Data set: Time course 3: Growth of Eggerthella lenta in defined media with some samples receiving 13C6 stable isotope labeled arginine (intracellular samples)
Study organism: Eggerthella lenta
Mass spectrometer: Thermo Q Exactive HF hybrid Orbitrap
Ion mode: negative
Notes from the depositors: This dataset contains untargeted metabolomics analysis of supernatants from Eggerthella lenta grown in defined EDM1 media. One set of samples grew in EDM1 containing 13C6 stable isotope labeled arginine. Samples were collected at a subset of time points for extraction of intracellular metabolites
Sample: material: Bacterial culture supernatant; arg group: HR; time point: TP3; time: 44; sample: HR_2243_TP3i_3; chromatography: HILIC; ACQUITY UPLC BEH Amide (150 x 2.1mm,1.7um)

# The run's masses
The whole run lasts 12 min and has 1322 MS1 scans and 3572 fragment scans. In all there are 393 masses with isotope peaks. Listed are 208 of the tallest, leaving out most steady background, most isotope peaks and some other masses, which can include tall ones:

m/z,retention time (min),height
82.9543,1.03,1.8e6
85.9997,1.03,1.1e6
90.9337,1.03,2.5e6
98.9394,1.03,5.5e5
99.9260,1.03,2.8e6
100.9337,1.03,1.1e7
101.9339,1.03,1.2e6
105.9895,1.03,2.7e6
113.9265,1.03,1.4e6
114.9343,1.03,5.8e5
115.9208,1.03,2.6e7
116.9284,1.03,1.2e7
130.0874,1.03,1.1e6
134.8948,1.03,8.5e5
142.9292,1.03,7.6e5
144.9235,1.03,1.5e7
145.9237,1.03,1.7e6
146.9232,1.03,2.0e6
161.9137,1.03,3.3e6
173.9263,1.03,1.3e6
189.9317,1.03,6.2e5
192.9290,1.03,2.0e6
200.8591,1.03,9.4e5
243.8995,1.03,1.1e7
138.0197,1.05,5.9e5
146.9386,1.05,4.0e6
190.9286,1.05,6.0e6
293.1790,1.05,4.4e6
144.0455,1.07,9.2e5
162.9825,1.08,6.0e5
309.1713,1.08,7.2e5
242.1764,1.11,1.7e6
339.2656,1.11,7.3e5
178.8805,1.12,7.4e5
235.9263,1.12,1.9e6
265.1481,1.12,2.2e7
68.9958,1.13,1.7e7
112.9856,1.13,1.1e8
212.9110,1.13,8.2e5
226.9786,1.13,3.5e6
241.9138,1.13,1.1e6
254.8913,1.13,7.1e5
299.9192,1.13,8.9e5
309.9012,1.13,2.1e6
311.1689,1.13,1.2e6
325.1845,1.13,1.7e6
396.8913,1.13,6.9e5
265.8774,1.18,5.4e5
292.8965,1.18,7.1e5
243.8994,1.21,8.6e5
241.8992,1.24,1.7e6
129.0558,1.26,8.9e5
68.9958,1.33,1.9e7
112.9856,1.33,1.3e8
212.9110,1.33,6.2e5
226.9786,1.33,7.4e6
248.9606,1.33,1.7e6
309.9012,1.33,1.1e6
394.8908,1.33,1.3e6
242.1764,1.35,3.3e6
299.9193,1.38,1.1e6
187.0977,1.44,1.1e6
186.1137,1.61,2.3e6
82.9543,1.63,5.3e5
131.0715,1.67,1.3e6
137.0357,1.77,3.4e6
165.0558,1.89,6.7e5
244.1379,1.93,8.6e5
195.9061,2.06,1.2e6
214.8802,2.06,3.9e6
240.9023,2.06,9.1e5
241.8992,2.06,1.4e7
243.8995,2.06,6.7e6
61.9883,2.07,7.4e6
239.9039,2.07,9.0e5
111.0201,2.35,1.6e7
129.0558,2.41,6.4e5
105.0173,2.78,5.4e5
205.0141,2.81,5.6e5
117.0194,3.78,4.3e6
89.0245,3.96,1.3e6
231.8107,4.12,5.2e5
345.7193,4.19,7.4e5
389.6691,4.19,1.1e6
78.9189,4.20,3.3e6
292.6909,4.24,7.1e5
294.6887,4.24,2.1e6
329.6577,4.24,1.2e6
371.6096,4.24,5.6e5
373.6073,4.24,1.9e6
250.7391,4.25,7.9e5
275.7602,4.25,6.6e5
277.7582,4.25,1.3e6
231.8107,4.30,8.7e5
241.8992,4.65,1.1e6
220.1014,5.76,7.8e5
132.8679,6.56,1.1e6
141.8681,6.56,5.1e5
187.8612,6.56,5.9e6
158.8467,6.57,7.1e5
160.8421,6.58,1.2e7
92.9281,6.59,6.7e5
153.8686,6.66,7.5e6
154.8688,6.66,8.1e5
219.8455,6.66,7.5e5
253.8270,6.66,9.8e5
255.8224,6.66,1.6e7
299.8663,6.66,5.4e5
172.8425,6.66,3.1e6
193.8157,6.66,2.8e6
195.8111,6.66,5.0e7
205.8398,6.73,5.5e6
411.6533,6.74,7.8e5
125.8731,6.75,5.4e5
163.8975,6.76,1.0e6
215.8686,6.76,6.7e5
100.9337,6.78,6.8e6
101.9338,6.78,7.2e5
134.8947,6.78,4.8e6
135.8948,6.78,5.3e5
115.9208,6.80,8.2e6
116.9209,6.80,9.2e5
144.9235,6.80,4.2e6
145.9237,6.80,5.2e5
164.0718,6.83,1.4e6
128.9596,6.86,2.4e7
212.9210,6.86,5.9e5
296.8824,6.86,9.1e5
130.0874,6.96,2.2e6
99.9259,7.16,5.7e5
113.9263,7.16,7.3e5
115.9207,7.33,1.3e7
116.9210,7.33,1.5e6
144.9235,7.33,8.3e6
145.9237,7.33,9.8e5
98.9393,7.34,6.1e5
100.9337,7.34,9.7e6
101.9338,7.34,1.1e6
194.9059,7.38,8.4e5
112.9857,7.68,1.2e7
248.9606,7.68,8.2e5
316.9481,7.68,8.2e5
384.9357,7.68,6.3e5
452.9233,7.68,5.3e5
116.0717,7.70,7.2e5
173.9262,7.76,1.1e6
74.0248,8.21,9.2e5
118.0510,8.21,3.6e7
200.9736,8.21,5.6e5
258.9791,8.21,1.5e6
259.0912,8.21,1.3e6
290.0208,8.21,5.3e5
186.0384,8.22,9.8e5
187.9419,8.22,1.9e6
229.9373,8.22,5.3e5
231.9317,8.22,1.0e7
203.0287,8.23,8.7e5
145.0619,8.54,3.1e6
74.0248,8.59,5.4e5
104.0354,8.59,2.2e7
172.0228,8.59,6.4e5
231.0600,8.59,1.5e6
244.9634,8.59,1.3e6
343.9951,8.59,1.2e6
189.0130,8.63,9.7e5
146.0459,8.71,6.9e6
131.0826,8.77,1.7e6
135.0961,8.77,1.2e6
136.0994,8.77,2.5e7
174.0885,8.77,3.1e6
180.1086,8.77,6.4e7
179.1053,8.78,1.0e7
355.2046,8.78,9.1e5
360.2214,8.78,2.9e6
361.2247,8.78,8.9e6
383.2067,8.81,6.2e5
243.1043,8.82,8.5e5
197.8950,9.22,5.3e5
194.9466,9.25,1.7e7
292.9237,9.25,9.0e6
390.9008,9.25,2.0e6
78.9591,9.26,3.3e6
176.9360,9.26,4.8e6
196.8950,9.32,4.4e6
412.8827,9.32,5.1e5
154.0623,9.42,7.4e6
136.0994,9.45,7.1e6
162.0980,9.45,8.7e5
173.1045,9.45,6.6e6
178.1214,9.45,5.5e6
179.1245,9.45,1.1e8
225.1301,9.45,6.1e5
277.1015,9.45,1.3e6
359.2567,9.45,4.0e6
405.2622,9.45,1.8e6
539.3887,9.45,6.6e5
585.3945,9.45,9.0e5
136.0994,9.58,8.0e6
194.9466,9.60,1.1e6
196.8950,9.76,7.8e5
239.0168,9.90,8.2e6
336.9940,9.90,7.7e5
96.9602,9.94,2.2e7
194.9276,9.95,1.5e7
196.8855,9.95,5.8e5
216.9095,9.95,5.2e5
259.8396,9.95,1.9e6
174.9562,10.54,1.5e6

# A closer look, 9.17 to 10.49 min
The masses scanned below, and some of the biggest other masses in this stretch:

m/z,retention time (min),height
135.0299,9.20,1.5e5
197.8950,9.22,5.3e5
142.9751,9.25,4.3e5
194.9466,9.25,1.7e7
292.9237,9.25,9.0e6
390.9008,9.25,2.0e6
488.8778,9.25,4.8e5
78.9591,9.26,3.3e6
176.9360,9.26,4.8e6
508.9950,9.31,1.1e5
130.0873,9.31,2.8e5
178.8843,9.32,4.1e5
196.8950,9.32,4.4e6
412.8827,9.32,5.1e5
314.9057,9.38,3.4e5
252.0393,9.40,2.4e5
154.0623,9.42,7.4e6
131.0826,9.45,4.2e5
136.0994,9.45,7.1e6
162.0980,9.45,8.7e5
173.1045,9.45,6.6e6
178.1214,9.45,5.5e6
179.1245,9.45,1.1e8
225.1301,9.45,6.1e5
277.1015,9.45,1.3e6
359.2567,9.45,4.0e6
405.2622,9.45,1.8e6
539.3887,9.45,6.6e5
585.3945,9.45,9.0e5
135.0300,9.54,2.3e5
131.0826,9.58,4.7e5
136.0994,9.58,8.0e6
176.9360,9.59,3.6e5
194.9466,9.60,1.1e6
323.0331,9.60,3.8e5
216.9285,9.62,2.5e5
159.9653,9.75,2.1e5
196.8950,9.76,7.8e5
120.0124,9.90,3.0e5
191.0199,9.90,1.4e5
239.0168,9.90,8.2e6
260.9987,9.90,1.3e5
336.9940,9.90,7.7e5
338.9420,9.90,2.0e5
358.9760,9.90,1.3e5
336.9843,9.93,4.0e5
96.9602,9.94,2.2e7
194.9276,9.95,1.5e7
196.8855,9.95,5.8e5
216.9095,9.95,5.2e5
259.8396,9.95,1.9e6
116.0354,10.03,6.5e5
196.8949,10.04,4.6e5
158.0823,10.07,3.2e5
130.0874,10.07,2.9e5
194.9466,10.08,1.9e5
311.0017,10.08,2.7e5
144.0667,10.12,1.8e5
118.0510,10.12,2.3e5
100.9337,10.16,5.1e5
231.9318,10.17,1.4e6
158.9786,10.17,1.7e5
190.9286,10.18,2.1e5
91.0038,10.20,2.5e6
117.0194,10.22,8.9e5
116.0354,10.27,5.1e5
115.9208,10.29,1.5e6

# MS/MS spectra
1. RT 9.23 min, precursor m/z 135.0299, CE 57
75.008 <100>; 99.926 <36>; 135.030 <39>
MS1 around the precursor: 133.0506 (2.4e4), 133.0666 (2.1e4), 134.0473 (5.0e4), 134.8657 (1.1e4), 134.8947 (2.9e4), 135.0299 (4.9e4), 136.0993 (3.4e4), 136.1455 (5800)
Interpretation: The ion is C4H7O5-.

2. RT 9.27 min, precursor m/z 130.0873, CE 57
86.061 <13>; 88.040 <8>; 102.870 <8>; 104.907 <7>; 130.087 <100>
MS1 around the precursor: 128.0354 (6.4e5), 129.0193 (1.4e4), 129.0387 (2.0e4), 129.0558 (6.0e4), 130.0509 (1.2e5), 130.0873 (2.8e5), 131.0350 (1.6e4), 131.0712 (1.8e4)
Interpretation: Fragment formulas: 88.040 C3H6NO2-, 86.061 C4H8NO-. The ion is C6H12NO2-.
Chance of each structure for C6H13NO2 [M-H]-:
- 2-hydroxy-N-propan-2-ylpropanamide, CC(C)NC(=O)C(C)O, p=0.14
- something else, p=0.86

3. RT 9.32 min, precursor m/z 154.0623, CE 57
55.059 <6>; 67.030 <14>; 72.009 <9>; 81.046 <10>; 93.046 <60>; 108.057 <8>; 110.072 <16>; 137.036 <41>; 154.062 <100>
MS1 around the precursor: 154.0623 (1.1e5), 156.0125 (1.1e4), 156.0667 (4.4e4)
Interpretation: Level 2: histidine | C6H9N3O2 | [M-H]- | NC(Cc1cnc[nH]1)C(=O)O. Class: Carboxylic acids and derivatives.

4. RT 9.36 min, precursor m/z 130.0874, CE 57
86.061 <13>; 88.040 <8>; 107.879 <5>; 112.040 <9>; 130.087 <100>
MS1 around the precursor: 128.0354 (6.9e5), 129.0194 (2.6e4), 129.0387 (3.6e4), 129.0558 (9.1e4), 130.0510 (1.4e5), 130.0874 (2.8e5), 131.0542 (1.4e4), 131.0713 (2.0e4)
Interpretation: Fragment formulas: 88.040 C3H6NO2-, 86.061 C4H8NO-. Likely formula C6H13NO2 ([M-H]-, ion C6H12NO2-). Likely class: Carboxylic acids and derivatives.
Chance of each structure for C6H13NO2 [M-H]-:
- Leucine, CC(C)CC(N)C(=O)O, p=0.14
- something else, p=0.86

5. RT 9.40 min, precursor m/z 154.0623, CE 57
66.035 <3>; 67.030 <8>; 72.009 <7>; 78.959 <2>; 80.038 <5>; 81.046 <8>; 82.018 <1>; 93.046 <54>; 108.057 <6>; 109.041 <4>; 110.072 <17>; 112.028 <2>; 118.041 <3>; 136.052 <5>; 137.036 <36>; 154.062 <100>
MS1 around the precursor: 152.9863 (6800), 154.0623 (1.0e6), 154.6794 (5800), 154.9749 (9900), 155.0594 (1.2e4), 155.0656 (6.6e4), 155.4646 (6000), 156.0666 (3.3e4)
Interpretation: Neutral losses: H3N (ammonia) to 137.036. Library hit: histidine; C6H9N3O2; [M-H]-; NC(Cc1cnc[nH]1)C(=O)O. Class: Organic acids and derivatives > Carboxylic acids and derivatives.

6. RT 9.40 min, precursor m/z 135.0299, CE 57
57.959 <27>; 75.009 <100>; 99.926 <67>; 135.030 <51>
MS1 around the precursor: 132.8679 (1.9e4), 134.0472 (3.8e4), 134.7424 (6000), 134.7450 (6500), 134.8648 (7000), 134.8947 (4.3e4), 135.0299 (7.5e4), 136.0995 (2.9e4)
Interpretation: The ion is C4H7O5-.

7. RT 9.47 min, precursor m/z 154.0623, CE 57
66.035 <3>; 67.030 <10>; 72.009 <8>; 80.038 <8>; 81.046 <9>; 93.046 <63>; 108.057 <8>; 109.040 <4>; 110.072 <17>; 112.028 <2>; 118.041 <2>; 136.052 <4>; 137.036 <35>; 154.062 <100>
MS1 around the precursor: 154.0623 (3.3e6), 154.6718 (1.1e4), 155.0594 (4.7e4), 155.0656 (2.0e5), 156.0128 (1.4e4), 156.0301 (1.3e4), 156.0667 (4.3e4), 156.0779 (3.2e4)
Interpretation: [M-H]-, C6H9N3O2, NC(Cc1cnc[nH]1)C(=O)O, histidine [level 2]. Compound class: Organic acids and derivatives > Carboxylic acids and derivatives.

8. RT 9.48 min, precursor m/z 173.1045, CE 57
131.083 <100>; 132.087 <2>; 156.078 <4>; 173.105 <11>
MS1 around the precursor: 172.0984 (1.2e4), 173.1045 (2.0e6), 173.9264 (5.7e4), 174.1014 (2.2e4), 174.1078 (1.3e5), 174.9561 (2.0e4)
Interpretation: Arginine, NC(N)=NCCCC(N)C(=O)O; C6H14N4O2, [M-H]-. No standard was run. Likely class: Carboxylic acids and derivatives.
Chance of each structure for C6H14N4O2 [M-H]-:
- Arginine, NC(N)=NCCCC(N)C(=O)O, p=0.92
- something else, p=0.08

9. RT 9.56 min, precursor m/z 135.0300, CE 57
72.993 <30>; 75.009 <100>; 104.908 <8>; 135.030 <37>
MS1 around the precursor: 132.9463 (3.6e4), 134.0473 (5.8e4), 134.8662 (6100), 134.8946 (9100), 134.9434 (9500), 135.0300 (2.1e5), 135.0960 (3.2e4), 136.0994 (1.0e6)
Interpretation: Fragment formulas: 75.009 C2H3O3-, 72.993 C2HO3-. The ion is C4H7O5-.

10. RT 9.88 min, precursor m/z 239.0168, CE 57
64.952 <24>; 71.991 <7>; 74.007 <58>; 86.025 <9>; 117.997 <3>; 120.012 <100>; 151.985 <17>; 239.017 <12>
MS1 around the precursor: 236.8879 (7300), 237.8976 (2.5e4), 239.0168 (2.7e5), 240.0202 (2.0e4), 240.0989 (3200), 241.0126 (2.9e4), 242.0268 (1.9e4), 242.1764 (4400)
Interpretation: Putatively Cystine (C6H12N2O4S2, [M-H]-): NC(CSSCC(N)C(=O)O)C(=O)O. Compound class: Organic acids and derivatives > Carboxylic acids and derivatives.

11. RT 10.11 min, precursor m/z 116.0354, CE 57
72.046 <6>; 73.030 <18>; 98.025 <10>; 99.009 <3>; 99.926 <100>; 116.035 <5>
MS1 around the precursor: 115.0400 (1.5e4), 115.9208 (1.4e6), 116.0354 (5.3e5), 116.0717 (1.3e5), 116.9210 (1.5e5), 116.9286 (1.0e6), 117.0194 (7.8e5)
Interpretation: Fragment formulas: 98.025 C4H4NO2-, 73.030 C3H5O2-. The ion is C4H6NO3-. Some main peaks are unassigned, so the spectrum may be mixed. The spectrum may be mixed.

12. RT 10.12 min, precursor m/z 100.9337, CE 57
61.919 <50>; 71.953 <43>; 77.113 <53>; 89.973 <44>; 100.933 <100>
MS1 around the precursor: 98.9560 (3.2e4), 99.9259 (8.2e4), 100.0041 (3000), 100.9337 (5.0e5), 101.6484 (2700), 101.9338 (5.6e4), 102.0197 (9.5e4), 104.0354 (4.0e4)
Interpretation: Likely inorganic or metal-containing ion.

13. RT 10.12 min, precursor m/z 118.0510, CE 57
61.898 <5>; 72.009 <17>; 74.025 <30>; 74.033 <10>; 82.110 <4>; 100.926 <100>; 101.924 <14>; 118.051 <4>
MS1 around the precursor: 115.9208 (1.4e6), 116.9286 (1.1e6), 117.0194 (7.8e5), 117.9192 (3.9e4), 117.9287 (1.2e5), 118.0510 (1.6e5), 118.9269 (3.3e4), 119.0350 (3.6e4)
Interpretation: No formula scored well. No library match. The spectrum may be mixed.

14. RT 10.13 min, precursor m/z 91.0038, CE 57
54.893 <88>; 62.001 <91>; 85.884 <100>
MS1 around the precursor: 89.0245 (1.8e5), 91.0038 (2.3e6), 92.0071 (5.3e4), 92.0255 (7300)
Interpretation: Ion formula probably C2H3O4-.

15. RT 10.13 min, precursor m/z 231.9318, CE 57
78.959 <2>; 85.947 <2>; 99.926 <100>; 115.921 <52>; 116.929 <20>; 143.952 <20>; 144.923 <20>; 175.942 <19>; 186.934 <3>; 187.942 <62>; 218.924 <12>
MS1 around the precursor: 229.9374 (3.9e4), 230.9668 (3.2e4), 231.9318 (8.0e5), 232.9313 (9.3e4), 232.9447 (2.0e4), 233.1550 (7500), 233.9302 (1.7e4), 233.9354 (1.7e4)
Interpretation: Likely inorganic or metal-containing ion.

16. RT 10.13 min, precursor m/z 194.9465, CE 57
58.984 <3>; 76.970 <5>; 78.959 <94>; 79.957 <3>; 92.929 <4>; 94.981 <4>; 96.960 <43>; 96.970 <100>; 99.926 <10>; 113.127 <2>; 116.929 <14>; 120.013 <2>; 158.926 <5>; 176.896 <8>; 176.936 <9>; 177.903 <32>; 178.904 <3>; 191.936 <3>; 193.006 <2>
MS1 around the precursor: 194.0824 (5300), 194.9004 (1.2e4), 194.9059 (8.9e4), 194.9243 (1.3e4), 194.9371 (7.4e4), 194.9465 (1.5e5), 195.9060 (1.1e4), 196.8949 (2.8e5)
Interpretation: Likely inorganic or metal-containing ion. The spectrum may be mixed.

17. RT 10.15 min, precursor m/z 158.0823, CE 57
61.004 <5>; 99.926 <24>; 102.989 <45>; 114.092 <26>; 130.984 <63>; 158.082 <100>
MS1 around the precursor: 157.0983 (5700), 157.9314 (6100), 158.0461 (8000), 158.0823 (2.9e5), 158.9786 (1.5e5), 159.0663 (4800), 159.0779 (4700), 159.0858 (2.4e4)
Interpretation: Neutral losses: CO2 to 114.092. Likely formula C7H13NO3 ([M-H]-, ion C7H12NO3-). Some main peaks are unassigned, so the spectrum may be mixed.

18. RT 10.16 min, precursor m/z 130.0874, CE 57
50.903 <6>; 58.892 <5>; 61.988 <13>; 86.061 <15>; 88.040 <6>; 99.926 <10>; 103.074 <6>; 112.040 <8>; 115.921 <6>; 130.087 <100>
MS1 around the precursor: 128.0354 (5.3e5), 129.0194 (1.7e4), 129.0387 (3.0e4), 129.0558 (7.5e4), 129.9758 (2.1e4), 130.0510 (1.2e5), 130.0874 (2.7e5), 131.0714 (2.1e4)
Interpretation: Neutral losses: C3H6 to 88.040. The ion is C6H12NO2-.

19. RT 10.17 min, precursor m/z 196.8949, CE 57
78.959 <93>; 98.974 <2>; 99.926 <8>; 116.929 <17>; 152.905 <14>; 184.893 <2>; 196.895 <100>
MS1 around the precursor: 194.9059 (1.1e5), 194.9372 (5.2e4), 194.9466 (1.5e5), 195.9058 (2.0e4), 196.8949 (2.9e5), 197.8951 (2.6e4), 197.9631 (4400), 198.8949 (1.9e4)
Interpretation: Likely inorganic or metal-containing ion.

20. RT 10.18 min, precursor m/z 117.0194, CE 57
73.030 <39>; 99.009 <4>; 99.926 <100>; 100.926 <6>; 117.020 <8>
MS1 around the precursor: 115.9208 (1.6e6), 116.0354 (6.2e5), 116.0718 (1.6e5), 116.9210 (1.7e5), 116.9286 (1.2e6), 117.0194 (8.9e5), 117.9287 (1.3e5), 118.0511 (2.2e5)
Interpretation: Neutral losses: CO2 to 73.030. Likely Succinic acid, O=C(O)CCC(=O)O (C4H6O4, [M-H]-). The spectrum may be mixed.

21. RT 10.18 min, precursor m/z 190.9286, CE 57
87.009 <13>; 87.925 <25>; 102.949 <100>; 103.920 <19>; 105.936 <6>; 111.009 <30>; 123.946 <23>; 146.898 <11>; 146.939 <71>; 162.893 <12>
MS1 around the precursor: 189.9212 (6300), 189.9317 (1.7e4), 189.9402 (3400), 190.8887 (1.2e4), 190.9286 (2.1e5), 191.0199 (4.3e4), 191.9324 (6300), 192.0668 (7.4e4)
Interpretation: Likely inorganic or metal-containing ion.

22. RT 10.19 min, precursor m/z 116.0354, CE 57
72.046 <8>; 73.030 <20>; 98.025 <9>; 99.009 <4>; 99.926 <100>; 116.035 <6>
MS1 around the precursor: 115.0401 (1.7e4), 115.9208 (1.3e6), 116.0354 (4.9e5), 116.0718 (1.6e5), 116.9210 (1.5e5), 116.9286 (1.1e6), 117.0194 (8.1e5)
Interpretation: The ion is C4H6NO3-. Some main peaks are unassigned, so the spectrum may be mixed. The spectrum may be mixed.

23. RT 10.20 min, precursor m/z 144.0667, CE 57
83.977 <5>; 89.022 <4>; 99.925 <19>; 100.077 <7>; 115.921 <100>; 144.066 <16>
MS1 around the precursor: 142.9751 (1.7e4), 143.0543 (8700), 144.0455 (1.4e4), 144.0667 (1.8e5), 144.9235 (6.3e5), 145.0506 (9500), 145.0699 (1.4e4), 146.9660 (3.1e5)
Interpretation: Ion formula probably C6H10NO3-. Some main peaks are unassigned, so the spectrum may be mixed.

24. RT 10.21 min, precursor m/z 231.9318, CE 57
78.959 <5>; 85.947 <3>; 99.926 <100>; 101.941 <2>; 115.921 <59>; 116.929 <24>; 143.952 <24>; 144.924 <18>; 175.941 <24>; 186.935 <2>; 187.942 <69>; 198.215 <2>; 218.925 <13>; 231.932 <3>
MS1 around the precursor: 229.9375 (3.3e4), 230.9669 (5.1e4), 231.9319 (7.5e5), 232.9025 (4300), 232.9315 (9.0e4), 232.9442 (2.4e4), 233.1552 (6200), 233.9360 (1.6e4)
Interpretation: Likely inorganic or metal-containing ion.

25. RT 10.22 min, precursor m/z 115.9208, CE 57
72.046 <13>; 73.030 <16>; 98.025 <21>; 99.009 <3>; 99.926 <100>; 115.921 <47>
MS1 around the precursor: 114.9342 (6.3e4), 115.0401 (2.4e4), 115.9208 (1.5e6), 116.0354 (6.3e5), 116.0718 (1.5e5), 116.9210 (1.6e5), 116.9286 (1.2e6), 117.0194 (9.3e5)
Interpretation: No formula scored well. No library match.

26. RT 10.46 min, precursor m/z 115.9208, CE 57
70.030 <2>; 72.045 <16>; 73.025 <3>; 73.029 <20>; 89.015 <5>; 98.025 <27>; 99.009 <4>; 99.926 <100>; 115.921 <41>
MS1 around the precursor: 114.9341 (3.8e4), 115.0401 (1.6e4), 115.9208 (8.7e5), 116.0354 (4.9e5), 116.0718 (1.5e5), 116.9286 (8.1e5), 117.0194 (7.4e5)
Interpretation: No formula scored well. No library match.

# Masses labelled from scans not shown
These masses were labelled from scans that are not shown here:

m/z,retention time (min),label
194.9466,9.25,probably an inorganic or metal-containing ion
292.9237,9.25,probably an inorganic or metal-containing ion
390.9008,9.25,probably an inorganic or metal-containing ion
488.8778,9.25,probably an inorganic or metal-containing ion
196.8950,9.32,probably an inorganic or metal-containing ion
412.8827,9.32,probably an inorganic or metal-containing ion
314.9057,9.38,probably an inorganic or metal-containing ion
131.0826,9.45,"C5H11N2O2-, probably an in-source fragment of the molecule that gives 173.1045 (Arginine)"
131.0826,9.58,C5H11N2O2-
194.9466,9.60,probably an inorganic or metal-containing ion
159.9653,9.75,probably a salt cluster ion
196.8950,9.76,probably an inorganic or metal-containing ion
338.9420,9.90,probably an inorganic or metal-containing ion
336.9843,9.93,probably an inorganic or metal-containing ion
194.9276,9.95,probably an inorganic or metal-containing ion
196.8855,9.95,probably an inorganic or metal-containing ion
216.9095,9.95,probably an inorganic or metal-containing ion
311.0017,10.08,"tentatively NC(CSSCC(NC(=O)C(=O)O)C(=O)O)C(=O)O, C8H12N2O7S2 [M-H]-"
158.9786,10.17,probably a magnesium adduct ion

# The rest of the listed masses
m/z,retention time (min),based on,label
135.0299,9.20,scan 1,C4H7O5-
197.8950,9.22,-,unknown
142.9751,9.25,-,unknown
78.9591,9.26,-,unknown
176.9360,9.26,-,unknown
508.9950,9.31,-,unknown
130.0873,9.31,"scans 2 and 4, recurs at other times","probably C6H13NO2 [M-H]- (perhaps background, or a peak's tail)"
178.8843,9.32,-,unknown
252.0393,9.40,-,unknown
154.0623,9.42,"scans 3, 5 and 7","putatively histidine, C6H9N3O2 [M-H]-"
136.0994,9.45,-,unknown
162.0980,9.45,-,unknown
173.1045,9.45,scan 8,"Arginine, C6H14N4O2 [M-H]-"
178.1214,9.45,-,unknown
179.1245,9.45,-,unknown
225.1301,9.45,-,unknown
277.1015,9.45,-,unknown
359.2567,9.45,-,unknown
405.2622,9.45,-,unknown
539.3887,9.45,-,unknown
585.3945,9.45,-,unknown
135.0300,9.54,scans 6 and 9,C4H7O5-
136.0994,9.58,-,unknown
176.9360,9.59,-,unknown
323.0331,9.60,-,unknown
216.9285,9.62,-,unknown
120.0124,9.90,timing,probably an in-source fragment of the molecule that gives 239.0168 (putatively Cystine)
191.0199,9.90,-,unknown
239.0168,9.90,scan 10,"putatively Cystine, C6H12N2O4S2 [M-H]-"
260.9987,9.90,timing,probably [M+Na-2H]- of the molecule that gives 239.0168 (putatively Cystine)
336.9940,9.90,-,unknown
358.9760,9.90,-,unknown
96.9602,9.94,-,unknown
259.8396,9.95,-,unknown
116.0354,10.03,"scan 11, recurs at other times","probably C4H6NO3- (the spectrum may be mixed) (perhaps background, or a peak's tail)"
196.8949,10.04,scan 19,probably an inorganic or metal-containing ion
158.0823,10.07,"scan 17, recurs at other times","probably C7H13NO3 [M-H]- (the spectrum may be mixed) (perhaps background, or a peak's tail)"
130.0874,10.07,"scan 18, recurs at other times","probably C6H12NO2- (perhaps background, or a peak's tail)"
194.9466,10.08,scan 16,probably an inorganic or metal-containing ion
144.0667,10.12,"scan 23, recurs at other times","tentatively C6H10NO3- (the spectrum may be mixed) (perhaps background, or a peak's tail)"
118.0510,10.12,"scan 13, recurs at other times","unknown (perhaps background, or a peak's tail)"
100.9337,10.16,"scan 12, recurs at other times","probably an inorganic or metal-containing ion (perhaps background, or a peak's tail)"
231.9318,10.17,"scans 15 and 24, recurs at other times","probably an inorganic or metal-containing ion (perhaps background, or a peak's tail)"
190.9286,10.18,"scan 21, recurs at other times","probably an inorganic or metal-containing ion (perhaps background, or a peak's tail)"
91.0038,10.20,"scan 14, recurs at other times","tentatively C2H3O4- (perhaps background, or a peak's tail)"
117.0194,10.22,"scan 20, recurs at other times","likely Succinic acid, C4H6O4 [M-H]- (the spectrum may be mixed) (perhaps background, or a peak's tail)"
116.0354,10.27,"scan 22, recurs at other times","probably C4H6NO3- (the spectrum may be mixed) (perhaps background, or a peak's tail)"
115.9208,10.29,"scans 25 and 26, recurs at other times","unknown (perhaps background, or a peak's tail)"

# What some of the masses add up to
- At 9.45 min, 2 masses probably come from one molecule, Arginine (C6H14N4O2): 173.1045 [M-H]- and 131.0826 fragment.
- At 9.90 min, 3 masses probably come from one molecule, putatively Cystine (C6H12N2O4S2): 239.0168 [M-H]-, 260.9987 [M+Na-2H]- and 120.0124 fragment.